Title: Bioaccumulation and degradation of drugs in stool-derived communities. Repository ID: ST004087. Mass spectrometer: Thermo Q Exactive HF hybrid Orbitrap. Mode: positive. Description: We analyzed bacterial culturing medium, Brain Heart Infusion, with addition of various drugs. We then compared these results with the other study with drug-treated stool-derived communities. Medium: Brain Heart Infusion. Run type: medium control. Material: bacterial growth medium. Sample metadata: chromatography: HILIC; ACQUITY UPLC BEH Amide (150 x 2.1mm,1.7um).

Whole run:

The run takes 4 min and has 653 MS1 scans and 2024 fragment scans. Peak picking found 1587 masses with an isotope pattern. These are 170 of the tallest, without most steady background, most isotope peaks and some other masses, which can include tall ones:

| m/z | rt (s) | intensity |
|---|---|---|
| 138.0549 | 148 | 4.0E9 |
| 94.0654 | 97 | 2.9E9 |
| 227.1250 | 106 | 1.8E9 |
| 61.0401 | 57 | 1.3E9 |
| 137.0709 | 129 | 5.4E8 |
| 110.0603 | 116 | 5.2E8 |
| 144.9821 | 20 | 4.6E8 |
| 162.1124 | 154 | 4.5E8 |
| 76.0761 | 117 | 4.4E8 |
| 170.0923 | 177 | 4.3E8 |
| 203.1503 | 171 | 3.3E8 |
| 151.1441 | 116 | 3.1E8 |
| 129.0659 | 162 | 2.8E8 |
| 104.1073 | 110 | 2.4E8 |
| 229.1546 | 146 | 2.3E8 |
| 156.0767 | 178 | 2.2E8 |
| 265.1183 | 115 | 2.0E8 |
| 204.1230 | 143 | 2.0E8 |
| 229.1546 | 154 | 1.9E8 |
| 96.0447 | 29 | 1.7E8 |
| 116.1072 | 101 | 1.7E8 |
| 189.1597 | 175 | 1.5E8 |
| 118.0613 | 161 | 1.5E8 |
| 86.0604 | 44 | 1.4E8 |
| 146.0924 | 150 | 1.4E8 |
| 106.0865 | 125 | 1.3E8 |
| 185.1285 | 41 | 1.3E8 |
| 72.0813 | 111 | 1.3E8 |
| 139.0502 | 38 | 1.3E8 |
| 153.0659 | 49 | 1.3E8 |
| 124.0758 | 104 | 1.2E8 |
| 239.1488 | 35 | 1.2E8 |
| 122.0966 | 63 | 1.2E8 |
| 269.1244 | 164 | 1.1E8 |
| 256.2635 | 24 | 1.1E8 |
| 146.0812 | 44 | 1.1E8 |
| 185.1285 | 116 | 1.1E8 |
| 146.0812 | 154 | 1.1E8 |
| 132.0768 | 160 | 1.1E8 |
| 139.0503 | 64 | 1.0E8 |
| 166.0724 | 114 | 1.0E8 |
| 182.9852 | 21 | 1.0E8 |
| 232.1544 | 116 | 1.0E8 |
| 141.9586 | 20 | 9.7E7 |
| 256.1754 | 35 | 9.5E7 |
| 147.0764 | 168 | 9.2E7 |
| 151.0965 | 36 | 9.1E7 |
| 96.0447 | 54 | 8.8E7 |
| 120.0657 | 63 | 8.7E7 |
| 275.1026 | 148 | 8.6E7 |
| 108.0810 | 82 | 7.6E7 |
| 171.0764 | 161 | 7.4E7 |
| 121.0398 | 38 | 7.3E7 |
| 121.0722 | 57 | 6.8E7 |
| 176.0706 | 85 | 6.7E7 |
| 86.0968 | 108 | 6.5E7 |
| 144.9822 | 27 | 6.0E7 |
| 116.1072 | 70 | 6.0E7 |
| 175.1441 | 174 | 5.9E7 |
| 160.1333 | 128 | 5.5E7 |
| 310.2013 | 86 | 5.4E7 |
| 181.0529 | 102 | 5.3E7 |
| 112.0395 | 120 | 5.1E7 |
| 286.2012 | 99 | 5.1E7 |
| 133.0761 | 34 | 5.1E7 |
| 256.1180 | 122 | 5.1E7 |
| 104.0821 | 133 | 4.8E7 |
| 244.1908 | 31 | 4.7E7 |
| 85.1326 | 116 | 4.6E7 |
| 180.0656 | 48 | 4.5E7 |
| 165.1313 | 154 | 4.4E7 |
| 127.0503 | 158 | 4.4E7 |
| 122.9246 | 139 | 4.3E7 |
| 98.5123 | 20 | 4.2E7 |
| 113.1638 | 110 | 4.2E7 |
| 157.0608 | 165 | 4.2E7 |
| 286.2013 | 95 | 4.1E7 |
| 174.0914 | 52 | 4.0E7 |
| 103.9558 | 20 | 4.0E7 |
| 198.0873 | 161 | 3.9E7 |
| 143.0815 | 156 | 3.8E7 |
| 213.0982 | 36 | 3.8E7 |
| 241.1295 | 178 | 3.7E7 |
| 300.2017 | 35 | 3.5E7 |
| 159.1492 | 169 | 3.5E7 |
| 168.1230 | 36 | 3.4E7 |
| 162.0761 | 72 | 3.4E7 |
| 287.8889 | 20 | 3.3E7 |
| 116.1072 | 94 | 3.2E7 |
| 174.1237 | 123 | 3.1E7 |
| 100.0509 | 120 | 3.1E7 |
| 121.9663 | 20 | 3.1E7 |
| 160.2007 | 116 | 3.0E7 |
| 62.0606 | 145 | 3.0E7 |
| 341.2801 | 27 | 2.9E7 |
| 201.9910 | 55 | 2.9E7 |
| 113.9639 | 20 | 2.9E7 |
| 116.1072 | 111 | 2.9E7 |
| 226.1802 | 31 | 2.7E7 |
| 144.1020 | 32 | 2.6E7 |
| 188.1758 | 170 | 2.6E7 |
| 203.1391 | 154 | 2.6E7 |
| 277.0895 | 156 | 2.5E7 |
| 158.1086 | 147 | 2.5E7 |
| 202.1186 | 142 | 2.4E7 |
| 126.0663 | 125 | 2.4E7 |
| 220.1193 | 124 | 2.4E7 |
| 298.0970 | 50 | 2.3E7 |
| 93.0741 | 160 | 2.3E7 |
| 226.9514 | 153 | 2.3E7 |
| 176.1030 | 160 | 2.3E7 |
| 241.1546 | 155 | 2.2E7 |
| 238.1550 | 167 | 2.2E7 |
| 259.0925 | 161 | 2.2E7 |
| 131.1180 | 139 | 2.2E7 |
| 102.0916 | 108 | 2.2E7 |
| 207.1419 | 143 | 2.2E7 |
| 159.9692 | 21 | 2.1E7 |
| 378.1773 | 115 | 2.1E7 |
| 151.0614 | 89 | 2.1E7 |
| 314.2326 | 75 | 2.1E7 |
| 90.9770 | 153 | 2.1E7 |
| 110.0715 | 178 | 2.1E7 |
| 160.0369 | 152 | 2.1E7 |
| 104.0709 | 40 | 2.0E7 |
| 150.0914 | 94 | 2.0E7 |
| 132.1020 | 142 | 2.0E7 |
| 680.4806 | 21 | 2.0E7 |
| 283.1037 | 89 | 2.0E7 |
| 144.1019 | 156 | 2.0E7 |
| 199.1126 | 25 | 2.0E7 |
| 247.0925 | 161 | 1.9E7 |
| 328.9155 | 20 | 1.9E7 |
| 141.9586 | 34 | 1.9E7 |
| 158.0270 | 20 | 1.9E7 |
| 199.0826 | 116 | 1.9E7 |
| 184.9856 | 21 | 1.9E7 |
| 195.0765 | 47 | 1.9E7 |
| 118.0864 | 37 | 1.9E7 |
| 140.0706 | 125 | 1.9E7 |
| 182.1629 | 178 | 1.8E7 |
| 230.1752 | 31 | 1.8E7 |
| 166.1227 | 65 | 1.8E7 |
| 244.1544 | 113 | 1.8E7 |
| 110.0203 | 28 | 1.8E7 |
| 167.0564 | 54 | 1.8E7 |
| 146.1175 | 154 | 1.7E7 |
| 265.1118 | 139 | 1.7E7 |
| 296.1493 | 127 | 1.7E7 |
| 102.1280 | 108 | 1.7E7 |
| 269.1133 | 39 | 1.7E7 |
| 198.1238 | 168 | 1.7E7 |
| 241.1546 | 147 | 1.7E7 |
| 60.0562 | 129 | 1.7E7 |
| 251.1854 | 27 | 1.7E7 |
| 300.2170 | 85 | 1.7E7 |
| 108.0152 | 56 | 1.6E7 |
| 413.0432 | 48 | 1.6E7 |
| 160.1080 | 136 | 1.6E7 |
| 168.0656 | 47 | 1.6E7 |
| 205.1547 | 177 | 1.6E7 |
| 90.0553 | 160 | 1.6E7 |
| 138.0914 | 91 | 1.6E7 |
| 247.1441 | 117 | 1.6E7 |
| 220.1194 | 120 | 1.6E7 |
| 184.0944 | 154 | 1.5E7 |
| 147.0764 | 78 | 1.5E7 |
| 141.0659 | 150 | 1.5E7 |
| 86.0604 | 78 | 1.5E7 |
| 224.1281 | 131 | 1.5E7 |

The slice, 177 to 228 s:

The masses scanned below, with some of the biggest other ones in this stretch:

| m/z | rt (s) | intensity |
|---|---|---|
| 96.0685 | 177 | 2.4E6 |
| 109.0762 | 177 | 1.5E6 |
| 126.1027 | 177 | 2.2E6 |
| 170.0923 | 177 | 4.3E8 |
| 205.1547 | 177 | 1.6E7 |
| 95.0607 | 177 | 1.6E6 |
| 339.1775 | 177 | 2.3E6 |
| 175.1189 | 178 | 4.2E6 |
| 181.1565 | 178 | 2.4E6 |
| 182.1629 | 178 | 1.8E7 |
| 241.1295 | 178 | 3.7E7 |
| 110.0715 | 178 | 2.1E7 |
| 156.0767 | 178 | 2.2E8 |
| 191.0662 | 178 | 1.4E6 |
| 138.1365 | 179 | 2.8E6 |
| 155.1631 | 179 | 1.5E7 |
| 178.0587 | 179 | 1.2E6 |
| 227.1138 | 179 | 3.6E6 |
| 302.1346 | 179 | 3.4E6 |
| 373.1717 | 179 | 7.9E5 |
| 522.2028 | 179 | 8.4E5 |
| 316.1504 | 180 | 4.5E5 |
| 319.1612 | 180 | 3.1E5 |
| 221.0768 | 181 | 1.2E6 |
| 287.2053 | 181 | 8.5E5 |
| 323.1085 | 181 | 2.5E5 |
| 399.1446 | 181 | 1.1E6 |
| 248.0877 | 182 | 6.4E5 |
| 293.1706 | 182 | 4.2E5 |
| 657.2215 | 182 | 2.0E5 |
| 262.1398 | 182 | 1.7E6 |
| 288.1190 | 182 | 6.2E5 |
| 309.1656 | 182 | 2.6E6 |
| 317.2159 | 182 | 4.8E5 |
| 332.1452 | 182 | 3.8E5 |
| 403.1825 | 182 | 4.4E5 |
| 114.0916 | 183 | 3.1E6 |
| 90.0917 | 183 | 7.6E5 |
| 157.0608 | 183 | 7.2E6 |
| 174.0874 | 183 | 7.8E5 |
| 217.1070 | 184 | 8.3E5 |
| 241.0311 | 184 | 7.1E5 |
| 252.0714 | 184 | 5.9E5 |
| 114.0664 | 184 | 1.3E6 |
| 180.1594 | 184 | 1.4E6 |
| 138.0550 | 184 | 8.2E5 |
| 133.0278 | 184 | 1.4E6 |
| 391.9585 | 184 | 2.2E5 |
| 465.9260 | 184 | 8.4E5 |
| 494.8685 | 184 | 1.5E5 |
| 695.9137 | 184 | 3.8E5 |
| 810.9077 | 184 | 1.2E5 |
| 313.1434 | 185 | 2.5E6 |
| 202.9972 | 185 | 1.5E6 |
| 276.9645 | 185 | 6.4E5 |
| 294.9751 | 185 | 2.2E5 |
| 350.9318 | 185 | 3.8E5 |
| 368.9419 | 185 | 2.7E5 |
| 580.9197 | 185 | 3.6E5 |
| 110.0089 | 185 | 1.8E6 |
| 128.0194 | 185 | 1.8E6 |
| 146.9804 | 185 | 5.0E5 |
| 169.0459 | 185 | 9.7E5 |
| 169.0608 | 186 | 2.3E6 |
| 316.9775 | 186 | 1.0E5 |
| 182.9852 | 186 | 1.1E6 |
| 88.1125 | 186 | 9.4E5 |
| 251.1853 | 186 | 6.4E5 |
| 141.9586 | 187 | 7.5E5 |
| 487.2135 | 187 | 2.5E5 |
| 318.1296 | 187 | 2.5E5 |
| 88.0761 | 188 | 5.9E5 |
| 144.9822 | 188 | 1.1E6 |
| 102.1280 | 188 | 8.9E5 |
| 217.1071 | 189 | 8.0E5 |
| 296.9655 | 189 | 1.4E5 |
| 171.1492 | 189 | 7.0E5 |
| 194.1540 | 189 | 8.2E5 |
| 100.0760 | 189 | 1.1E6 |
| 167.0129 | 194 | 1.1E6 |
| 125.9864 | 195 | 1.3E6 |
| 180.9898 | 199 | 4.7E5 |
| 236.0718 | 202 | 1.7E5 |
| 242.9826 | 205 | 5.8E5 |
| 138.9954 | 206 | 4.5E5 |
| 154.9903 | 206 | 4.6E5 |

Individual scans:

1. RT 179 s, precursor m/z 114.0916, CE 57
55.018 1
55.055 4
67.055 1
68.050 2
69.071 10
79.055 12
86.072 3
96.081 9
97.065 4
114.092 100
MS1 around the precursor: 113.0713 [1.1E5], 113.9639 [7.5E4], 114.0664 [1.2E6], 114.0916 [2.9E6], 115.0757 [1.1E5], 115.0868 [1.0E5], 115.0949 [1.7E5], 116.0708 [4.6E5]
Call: The ion is C6H12NO+. Confidence 1.00.
Annotated peaks: 55.018 C3H3O+ | 55.055 C4H7+ | 67.055 C5H7+ | 68.050 C4H6N+ | 69.071 C5H9+ | 79.055 C6H7+ | 96.081 C6H10N+ | 97.065 C6H9O+ | 114.092 C6H12NO+ (precursor)

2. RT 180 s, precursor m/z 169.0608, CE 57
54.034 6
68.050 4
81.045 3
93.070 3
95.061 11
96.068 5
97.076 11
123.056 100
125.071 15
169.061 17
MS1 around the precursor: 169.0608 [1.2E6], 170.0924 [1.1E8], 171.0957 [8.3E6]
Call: Ion C7H9N2O3+, likely [M+H]+ of C7H8N2O3; structure open. Confidence 0.98. Class: Azoles.
Structure candidates for C7H8N2O3 [M+H]+, most likely first: 3-(1-methylimidazol-4-yl)-2-oxopropanoic acid, Cn1cnc(CC(=O)C(=O)O)c1 (31%) | something else (69%)
Annotated peaks: 54.034 C3H4N+ | 95.061 C5H7N2+ | 97.076 C5H9N2+ | 123.056 C6H7N2O+ | 125.071 C6H9N2O+ | 169.061 C7H9N2O3+ (precursor)

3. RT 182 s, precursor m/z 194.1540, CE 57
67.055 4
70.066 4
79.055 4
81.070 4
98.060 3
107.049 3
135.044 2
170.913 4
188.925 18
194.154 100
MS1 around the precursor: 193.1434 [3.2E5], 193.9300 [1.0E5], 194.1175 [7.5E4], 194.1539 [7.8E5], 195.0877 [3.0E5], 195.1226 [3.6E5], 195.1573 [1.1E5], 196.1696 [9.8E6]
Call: The ion is C12H20NO+. Confidence 0.99.
Annotated peaks: 67.055 C5H7+ | 70.066 C4H8N+ | 79.055 C6H7+ | 81.070 C6H9+ | 98.060 C5H8NO+ | 107.049 C7H7O+ | 194.154 C12H20NO+ (precursor)

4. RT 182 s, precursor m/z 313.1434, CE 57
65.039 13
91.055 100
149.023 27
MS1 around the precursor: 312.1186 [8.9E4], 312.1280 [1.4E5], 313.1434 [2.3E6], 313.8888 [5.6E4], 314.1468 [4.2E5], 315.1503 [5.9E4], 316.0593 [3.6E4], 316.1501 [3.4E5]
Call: [M+H]+ of C19H20O4; probably Benzyl butyl phthalate, CCCCOC(=O)c1ccccc1C(=O)OCc1ccccc1 or a near isomer. Confidence 0.85. Class: Benzene and substituted derivatives.
Annotated peaks: 65.039 C5H5+ | 91.055 C7H7+ | 149.023 C8H5O3+

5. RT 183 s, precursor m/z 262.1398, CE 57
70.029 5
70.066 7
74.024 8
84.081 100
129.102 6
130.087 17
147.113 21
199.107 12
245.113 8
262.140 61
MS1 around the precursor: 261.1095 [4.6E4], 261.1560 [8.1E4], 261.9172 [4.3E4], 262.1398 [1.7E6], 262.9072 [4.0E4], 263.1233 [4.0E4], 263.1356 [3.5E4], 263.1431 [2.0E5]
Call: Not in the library, but it fragments like N2-Formyl Lysine (NCCCCC(N=CO)C(=O)O) offset by +87.0320 = +C3H5NO2. (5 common, 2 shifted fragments) So [M+H]+ of C10H19N3O5. Treat the relationship as a lead only.
Annotated peaks: 74.024 C2H4NO2+ | 84.081 C5H10N+ | 129.102 C6H13N2O+ | 130.087 C6H12NO2+ | 147.113 C6H15N2O2+ | 199.107 C9H15N2O3+ | 245.113 C10H17N2O5+ | 262.140 C10H20N3O5+ (precursor)

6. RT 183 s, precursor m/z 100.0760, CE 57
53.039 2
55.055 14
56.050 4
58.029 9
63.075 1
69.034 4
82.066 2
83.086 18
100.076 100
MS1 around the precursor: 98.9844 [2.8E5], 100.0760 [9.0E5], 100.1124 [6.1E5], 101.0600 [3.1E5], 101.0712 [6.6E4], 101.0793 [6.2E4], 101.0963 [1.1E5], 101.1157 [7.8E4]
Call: Tentative composition C5H10NO+. Confidence 0.85.
Annotated peaks: 53.039 C4H5+ | 55.055 C4H7+ | 56.050 C3H6N+ | 58.029 C2H4NO+ | 69.034 C4H5O+ | 82.066 C5H8N+ | 100.076 C5H10NO+ (precursor)

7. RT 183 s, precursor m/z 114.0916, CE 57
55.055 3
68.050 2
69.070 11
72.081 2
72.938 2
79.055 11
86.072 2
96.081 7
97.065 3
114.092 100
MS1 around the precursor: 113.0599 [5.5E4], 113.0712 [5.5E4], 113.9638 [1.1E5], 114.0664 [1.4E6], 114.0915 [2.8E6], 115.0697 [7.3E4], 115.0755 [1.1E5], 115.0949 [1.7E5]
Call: The ion is C6H12NO+. Confidence 1.00.
Annotated peaks: 55.055 C4H7+ | 68.050 C4H6N+ | 69.070 C5H9+ | 72.081 C4H10N+ | 79.055 C6H7+ | 96.081 C6H10N+ | 97.065 C6H9O+ | 114.092 C6H12NO+ (precursor)

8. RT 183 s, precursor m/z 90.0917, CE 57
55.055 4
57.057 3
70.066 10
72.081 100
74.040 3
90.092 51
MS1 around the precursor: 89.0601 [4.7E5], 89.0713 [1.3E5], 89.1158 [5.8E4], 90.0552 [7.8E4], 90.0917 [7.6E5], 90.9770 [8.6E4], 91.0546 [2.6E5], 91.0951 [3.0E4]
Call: [M+H]+ of C4H11NO; a weak lead is Dimethylethanolamine, CN(C)CCO or something close to it. Confidence 0.52. Class: Organonitrogen compounds.
Structure candidates for C4H11NO [M+H]+, most likely first: Dimethylethanolamine, CN(C)CCO (45%) | something else (55%)
Annotated peaks: 55.055 C4H7+ | 72.081 C4H10N+ | 90.092 C4H12NO+ (precursor)

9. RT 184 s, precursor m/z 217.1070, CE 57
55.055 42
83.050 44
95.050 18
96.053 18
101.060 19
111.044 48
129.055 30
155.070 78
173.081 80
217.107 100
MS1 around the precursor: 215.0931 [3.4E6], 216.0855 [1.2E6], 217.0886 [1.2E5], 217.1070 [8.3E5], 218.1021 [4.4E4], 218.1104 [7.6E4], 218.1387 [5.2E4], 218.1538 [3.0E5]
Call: Ion C10H17O5+, likely [M+H]+ of C10H16O5; structure open. Confidence 0.77.
Annotated peaks: 55.055 C4H7+ | 83.050 C5H7O+ | 95.050 C6H7O+ | 101.060 C5H9O2+ | 111.044 C6H7O2+ | 129.055 C6H9O3+ | 155.070 C8H11O3+ | 173.081 C8H13O4+ | 217.107 C10H17O5+ (precursor)

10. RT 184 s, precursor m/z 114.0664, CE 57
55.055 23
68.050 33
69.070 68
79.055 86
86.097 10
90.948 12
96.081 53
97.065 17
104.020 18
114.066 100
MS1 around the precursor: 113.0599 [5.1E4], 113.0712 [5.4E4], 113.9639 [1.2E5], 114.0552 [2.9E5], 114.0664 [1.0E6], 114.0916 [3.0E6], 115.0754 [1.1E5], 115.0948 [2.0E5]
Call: The ion is C4H8N3O+. The spectrum may be mixed.

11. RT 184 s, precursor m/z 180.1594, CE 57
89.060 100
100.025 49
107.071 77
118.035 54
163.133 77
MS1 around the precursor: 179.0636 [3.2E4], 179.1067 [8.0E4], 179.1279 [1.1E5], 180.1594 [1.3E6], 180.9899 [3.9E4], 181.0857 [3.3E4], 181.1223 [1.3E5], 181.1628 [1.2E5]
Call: The ion is C8H22NO3+. Confidence 1.00.
Annotated peaks: 89.060 C4H9O2+ | 107.071 C4H11O3+ | 163.133 C8H19O3+

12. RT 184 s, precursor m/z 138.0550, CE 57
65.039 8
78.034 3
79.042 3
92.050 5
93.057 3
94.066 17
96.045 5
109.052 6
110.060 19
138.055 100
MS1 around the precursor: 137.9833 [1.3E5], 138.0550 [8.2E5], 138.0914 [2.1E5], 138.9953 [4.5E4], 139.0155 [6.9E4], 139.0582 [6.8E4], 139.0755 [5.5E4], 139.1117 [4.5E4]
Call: The ion is C7H8NO2+. Confidence 1.00. Class: Pyridines and derivatives.
Annotated peaks: 65.039 C5H5+ | 78.034 C5H4N+ | 79.042 C5H5N+• | 92.050 C6H6N+ | 93.057 C6H7N+• | 94.066 C6H8N+ | 96.045 C5H6NO+ | 109.052 C6H7NO+• | 110.060 C6H8NO+ | 138.055 C7H8NO2+ (precursor)

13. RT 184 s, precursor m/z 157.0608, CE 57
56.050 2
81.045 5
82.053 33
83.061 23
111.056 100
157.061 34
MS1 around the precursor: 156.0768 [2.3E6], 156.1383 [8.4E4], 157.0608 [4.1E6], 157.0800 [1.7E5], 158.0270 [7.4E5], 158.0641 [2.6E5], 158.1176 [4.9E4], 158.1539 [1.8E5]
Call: [M+H]+ of C6H8N2O3, probably O=C(O)C(O)Cc1c[nH]cn1. Confidence 0.81. Class: Azoles.
Structure candidates for C6H8N2O3 [M+H]+, most likely first: O=C(O)C(O)Cc1c[nH]cn1 (81%) | something else (19%)
Annotated peaks: 81.045 C4H5N2+ (piece *Cc1c[nH]cn1) | 83.061 C4H7N2+ (piece *Cc1c[nH]cn1) | 111.056 C5H7N2O+ | 157.061 C6H9N2O3+ (precursor)

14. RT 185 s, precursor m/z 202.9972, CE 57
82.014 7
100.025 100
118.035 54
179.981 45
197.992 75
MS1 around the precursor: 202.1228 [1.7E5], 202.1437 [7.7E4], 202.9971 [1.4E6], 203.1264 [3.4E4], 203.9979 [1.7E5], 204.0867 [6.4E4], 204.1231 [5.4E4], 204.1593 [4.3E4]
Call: Likely magnesium adduct ion: MgC4H7N2O4S+. Confidence 0.50.

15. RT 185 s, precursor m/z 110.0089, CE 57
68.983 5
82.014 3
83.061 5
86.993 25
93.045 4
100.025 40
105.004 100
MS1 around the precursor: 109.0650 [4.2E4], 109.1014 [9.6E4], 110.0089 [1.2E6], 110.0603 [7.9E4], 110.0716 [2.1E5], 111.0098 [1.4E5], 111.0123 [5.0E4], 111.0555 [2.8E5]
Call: Likely magnesium adduct ion: MgC3H4NO2+. Confidence 0.96.

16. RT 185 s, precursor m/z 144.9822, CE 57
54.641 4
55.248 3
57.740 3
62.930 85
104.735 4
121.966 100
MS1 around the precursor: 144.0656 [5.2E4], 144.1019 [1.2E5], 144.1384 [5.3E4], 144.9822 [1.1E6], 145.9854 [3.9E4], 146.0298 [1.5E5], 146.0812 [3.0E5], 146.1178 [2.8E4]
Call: Reads as inorganic or metal-containing ion. Confidence 0.80.

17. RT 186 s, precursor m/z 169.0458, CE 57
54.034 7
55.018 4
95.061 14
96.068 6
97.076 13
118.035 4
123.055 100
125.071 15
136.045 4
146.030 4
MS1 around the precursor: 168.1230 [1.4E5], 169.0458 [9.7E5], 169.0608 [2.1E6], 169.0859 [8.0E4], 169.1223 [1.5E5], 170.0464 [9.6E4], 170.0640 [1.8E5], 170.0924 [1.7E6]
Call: Not annotated. The spectrum may be mixed.

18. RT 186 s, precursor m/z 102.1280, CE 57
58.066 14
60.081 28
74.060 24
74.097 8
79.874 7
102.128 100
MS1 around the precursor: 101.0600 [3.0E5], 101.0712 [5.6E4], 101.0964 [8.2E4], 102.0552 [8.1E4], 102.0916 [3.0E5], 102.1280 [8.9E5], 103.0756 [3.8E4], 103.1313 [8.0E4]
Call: The ion is C6H16N+. Confidence 0.92. Class: Organonitrogen compounds.
Annotated peaks: 58.066 C3H8N+ | 60.081 C3H10N+ | 74.097 C4H12N+ | 102.128 C6H16N+ (precursor)

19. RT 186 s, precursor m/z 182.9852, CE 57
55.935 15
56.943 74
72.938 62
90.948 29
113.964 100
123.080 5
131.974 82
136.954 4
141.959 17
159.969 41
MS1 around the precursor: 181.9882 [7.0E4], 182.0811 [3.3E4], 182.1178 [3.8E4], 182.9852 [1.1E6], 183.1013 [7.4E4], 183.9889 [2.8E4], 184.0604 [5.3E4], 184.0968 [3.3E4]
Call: Reads as inorganic or metal-containing ion. Confidence 0.80.

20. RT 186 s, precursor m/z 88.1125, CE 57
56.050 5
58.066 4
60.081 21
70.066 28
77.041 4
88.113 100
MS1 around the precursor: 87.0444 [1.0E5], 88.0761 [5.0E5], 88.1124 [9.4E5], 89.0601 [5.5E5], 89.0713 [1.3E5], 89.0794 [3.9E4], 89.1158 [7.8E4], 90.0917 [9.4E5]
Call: Ion C5H14N+, likely [M+H]+ of C5H13N; structure open.

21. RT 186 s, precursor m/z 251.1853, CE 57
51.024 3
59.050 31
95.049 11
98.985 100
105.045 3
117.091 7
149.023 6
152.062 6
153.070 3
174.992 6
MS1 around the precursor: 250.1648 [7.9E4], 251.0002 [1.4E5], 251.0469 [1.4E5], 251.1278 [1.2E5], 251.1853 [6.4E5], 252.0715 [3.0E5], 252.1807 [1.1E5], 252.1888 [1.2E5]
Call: Ion C12H27O5+, likely [M+H]+ of C12H26O5; structure open. Some main peaks are unassigned, so the spectrum may be mixed.

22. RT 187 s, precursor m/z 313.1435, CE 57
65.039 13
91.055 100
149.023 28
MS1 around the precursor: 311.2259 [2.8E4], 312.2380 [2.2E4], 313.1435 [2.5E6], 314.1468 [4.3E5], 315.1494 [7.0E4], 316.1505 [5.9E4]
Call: [M+H]+ of C19H20O4; probably Benzyl butyl phthalate, CCCCOC(=O)c1ccccc1C(=O)OCc1ccccc1 or a near isomer. Confidence 0.85. Class: Benzene and substituted derivatives.
Annotated peaks: 65.039 C5H5+ | 91.055 C7H7+ | 149.023 C8H5O3+

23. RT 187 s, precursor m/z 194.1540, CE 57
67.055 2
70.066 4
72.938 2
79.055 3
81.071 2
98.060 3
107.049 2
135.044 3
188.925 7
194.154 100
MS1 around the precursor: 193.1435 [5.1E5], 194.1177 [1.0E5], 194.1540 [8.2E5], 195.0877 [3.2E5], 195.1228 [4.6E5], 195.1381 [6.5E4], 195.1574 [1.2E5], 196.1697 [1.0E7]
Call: Ion C12H20NO+, likely [M+H]+ of C12H19NO; structure open. Confidence 0.71.
Structure candidates for C12H19NO [M+H]+, most likely first: 1-azatricyclo[7.3.1.05,13]tridecan-2-one, O=C1CCC2CCCC3CCCN1C32 (16%) | something else (84%)
Annotated peaks: 67.055 C5H7+ | 70.066 C4H8N+ | 79.055 C6H7+ | 81.071 C6H9+ | 98.060 C5H8NO+ | 107.049 C7H7O+ | 194.154 C12H20NO+ (precursor)

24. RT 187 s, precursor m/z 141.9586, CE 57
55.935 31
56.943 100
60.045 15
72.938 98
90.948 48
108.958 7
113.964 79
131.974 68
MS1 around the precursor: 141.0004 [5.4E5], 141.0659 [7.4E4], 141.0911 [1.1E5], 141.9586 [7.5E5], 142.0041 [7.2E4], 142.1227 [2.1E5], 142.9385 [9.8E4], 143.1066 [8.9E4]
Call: Reads as inorganic or metal-containing ion. Confidence 0.80.

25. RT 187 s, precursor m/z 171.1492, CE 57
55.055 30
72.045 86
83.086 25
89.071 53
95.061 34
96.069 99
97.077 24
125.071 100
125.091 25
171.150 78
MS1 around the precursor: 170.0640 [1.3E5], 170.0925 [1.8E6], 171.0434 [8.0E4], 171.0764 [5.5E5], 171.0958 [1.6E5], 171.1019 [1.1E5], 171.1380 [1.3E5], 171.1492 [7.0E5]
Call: Ion C9H19N2O+, likely [M+H]+ of C9H18N2O; structure open. Confidence 0.84. The spectrum may be mixed.
Structure candidates for C9H18N2O [M+H]+, most likely first: 3-Cyclohexyl-1,1-dimethylurea, CN(C)C(=O)NC1CCCCC1 (42%) | something else (58%)
Annotated peaks: 55.055 C4H7+ | 72.045 C3H6NO+ | 83.086 C6H11+ | 89.071 C3H9N2O+ | 97.077 C5H9N2+ | 171.150 C9H19N2O+ (precursor)

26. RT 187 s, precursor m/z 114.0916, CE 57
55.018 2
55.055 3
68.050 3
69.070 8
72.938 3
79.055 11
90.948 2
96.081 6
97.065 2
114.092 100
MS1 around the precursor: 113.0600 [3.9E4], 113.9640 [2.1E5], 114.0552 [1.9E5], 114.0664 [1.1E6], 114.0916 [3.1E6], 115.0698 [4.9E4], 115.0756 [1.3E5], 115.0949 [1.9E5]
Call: The ion is C6H12NO+. Confidence 1.00.
Annotated peaks: 55.018 C3H3O+ | 55.055 C4H7+ | 68.050 C4H6N+ | 69.070 C5H9+ | 79.055 C6H7+ | 96.081 C6H10N+ | 97.065 C6H9O+ | 114.092 C6H12NO+ (precursor)

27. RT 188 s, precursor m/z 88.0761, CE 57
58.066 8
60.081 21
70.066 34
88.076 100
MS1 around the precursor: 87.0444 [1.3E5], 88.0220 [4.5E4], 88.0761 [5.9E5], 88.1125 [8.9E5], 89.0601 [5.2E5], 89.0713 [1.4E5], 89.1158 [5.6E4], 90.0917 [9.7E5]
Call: The ion is C4H10NO+. Confidence 0.97.
Structure candidates for C4H9NO [M+H]+, most likely first: 1-ethylaziridin-2-ol, CCN1CC1O (7%) | 2-(1-Aziridinyl)ethanol, OCCN1CC1 (7%) | (1-methylaziridin-2-yl)methanol, CN1CC1CO (5%) | N-methyl-N-prop-2-enylhydroxylamine, C=CCN(C)O (3%) | something else (78%)
Annotated peaks: 58.066 C3H8N+ | 60.081 C3H10N+ | 70.066 C4H8N+ | 88.076 C4H10NO+ (precursor)

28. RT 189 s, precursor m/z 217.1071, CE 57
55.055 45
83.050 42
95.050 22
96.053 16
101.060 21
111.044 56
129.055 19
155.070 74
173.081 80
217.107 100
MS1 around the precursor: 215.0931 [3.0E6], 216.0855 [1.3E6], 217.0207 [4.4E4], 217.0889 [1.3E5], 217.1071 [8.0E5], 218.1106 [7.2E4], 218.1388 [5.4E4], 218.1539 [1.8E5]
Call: Ion C10H17O5+, likely [M+H]+ of C10H16O5; structure open. Confidence 0.77.
Annotated peaks: 55.055 C4H7+ | 83.050 C5H7O+ | 95.050 C6H7O+ | 101.060 C5H9O2+ | 111.044 C6H7O2+ | 129.055 C6H9O3+ | 155.070 C8H11O3+ | 173.081 C8H13O4+ | 217.107 C10H17O5+ (precursor)

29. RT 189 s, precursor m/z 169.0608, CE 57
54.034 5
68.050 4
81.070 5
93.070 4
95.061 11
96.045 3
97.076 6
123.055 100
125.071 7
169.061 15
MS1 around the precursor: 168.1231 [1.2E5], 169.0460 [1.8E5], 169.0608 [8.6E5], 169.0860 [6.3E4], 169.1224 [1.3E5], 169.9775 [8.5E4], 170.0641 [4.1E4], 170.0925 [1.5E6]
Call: Ion C7H9N2O3+, likely [M+H]+ of C7H8N2O3; structure open. Confidence 0.95. Class: Azoles.
Structure candidates for C7H8N2O3 [M+H]+, most likely first: 3-(1-methylimidazol-4-yl)-2-oxopropanoic acid, Cn1cnc(CC(=O)C(=O)O)c1 (31%) | something else (69%)
Annotated peaks: 54.034 C3H4N+ | 81.070 C6H9+ | 95.061 C5H7N2+ | 97.076 C5H9N2+ | 123.055 C6H7N2O+ | 125.071 C6H9N2O+ | 169.061 C7H9N2O3+ (precursor)

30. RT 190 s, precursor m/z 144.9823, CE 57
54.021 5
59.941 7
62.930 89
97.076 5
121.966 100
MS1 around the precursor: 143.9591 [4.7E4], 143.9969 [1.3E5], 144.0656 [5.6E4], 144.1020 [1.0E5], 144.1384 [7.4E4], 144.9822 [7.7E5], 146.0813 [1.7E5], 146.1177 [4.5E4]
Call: Reads as inorganic or metal-containing ion. Confidence 0.65.

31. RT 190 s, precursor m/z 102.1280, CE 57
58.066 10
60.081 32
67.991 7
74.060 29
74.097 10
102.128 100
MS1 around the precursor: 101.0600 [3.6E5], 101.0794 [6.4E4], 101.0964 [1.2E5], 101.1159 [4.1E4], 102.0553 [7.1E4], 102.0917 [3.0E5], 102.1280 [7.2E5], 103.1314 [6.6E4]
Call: The ion is C6H16N+. Confidence 0.92. Class: Organonitrogen compounds.
Annotated peaks: 58.066 C3H8N+ | 60.081 C3H10N+ | 74.097 C4H12N+ | 102.128 C6H16N+ (precursor)

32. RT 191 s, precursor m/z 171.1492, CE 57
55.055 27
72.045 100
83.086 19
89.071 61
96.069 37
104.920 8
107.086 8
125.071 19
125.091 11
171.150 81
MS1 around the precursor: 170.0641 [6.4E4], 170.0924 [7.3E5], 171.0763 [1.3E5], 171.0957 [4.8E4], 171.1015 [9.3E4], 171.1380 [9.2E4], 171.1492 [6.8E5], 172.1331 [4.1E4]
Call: Ion C9H19N2O+, likely [M+H]+ of C9H18N2O; structure open. Confidence 0.94.
Structure candidates for C9H18N2O [M+H]+, most likely first: 3-Cyclohexyl-1,1-dimethylurea, CN(C)C(=O)NC1CCCCC1 (50%) | something else (50%)
Annotated peaks: 55.055 C4H7+ | 72.045 C3H6NO+ | 83.086 C6H11+ | 89.071 C3H9N2O+ | 107.086 C8H11+ | 171.150 C9H19N2O+ (precursor)

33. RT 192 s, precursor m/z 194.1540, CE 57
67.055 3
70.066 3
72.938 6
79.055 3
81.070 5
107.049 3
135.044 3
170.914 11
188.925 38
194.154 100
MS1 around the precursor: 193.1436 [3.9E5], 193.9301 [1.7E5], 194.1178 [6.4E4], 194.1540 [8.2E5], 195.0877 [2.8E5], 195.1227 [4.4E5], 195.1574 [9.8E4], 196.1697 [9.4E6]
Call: The ion is C12H20NO+.

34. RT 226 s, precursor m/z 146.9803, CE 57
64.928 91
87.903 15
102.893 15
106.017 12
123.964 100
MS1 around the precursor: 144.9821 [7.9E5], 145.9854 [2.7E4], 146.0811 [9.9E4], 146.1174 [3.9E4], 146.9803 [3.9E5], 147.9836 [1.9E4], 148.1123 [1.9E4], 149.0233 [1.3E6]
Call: Reads as inorganic or metal-containing ion. Confidence 0.65.

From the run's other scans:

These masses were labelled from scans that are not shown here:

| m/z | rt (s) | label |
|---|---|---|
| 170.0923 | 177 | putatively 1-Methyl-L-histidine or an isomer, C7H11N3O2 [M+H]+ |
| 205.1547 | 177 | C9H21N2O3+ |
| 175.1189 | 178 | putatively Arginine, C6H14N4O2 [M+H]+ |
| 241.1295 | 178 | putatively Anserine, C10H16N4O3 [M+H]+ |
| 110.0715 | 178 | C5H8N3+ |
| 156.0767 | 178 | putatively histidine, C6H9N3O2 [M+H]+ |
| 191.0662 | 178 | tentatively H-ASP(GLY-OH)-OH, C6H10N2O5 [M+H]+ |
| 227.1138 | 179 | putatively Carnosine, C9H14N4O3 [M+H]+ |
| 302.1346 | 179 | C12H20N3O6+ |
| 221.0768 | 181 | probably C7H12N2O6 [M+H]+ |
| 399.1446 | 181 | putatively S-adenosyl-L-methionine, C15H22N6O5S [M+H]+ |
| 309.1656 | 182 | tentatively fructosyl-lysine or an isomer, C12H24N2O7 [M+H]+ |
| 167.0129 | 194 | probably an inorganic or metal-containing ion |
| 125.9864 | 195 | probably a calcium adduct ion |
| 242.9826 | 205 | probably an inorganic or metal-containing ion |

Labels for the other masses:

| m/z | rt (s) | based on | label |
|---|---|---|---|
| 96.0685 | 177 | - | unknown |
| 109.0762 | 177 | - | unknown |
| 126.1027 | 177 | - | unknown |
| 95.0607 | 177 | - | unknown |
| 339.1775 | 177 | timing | probably [2M+H]+ of the molecule that gives 170.0923 (putatively 1-Methyl-L-histidine or an isomer) |
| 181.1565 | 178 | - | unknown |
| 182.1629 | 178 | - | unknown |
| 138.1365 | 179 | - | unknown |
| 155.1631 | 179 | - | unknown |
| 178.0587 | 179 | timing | probably [M+Na]+ of the molecule that gives 156.0767 (putatively histidine) |
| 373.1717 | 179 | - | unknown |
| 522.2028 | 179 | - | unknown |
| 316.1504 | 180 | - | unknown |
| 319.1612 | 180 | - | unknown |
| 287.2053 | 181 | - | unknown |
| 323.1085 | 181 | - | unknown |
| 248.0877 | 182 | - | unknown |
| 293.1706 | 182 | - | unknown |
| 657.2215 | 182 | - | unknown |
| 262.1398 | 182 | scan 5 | probably C10H19N3O5 [M+H]+ |
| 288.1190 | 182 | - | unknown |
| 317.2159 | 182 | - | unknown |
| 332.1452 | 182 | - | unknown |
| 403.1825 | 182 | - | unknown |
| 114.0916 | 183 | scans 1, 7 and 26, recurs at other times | C6H12NO+ (perhaps background, or a peak's tail) |
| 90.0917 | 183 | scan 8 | tentatively Dimethylethanolamine or an isomer, C4H11NO [M+H]+ |
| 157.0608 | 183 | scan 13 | likely O=C(O)C(O)Cc1c[nH]cn1, C6H8N2O3 [M+H]+ |
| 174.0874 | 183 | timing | probably [M+NH4]+ of the molecule that gives 157.0608 (likely O=C(O)C(O)Cc1c[nH]cn1) |
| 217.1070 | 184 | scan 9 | probably C10H16O5 [M+H]+ |
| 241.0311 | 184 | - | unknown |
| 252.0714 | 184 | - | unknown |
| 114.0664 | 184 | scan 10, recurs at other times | probably C4H8N3O+ (the spectrum may be mixed) (perhaps background, or a peak's tail) |
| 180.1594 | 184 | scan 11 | C8H22NO3+ |
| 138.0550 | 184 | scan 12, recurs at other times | C7H8NO2+ (perhaps background, or a peak's tail) |
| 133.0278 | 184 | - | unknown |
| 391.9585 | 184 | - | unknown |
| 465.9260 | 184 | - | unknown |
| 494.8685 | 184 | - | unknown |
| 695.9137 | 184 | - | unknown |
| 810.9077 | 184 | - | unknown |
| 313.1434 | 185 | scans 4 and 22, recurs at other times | likely Benzyl butyl phthalate or an isomer, C19H20O4 [M+H]+, usually a lab contaminant (perhaps background, or a peak's tail) |
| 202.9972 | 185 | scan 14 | probably a magnesium adduct ion |
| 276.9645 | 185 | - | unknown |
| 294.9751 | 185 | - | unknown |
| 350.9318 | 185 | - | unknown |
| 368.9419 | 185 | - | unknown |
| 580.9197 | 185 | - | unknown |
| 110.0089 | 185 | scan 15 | probably a magnesium adduct ion |
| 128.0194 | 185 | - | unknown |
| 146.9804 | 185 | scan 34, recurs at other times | probably an inorganic or metal-containing ion (perhaps background, or a peak's tail) |
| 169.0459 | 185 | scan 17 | unknown |
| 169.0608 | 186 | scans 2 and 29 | probably C7H8N2O3 [M+H]+ |
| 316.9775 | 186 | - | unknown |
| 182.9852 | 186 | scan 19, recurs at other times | probably an inorganic or metal-containing ion (perhaps background, or a peak's tail) |
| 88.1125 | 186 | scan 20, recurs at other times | probably C5H13N [M+H]+ (perhaps background, or a peak's tail) |
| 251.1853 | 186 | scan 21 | probably C12H26O5 [M+H]+ (the spectrum may be mixed) |
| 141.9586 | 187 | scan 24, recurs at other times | probably an inorganic or metal-containing ion (perhaps background, or a peak's tail) |
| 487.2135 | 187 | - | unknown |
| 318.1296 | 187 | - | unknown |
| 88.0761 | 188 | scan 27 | C4H10NO+ |
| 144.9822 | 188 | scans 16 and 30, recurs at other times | probably an inorganic or metal-containing ion (perhaps background, or a peak's tail) |
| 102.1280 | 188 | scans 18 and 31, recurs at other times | C6H16N+ (perhaps background, or a peak's tail) |
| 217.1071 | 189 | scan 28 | probably C10H16O5 [M+H]+ |
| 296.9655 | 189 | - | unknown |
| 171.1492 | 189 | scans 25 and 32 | probably C9H18N2O [M+H]+ (the spectrum may be mixed) |
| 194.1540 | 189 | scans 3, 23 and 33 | probably C12H19NO [M+H]+ |
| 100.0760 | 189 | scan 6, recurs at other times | tentatively C5H10NO+ (perhaps background, or a peak's tail) |
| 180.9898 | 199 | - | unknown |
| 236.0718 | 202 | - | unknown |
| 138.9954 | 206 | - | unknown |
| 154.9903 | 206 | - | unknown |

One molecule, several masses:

- At 177 s, 2 masses probably come from one molecule, putatively 1-Methyl-L-histidine or an isomer (C7H11N3O2): 170.0923 [M+H]+ and 339.1775 [2M+H]+.
- At 178 s, 2 masses probably come from one molecule, putatively histidine (C6H9N3O2): 156.0767 [M+H]+ and 178.0587 [M+Na]+.
- At 183 s, 2 masses probably come from one molecule, likely O=C(O)C(O)Cc1c[nH]cn1 (C6H8N2O3): 157.0608 [M+H]+ and 174.0874 [M+NH4]+.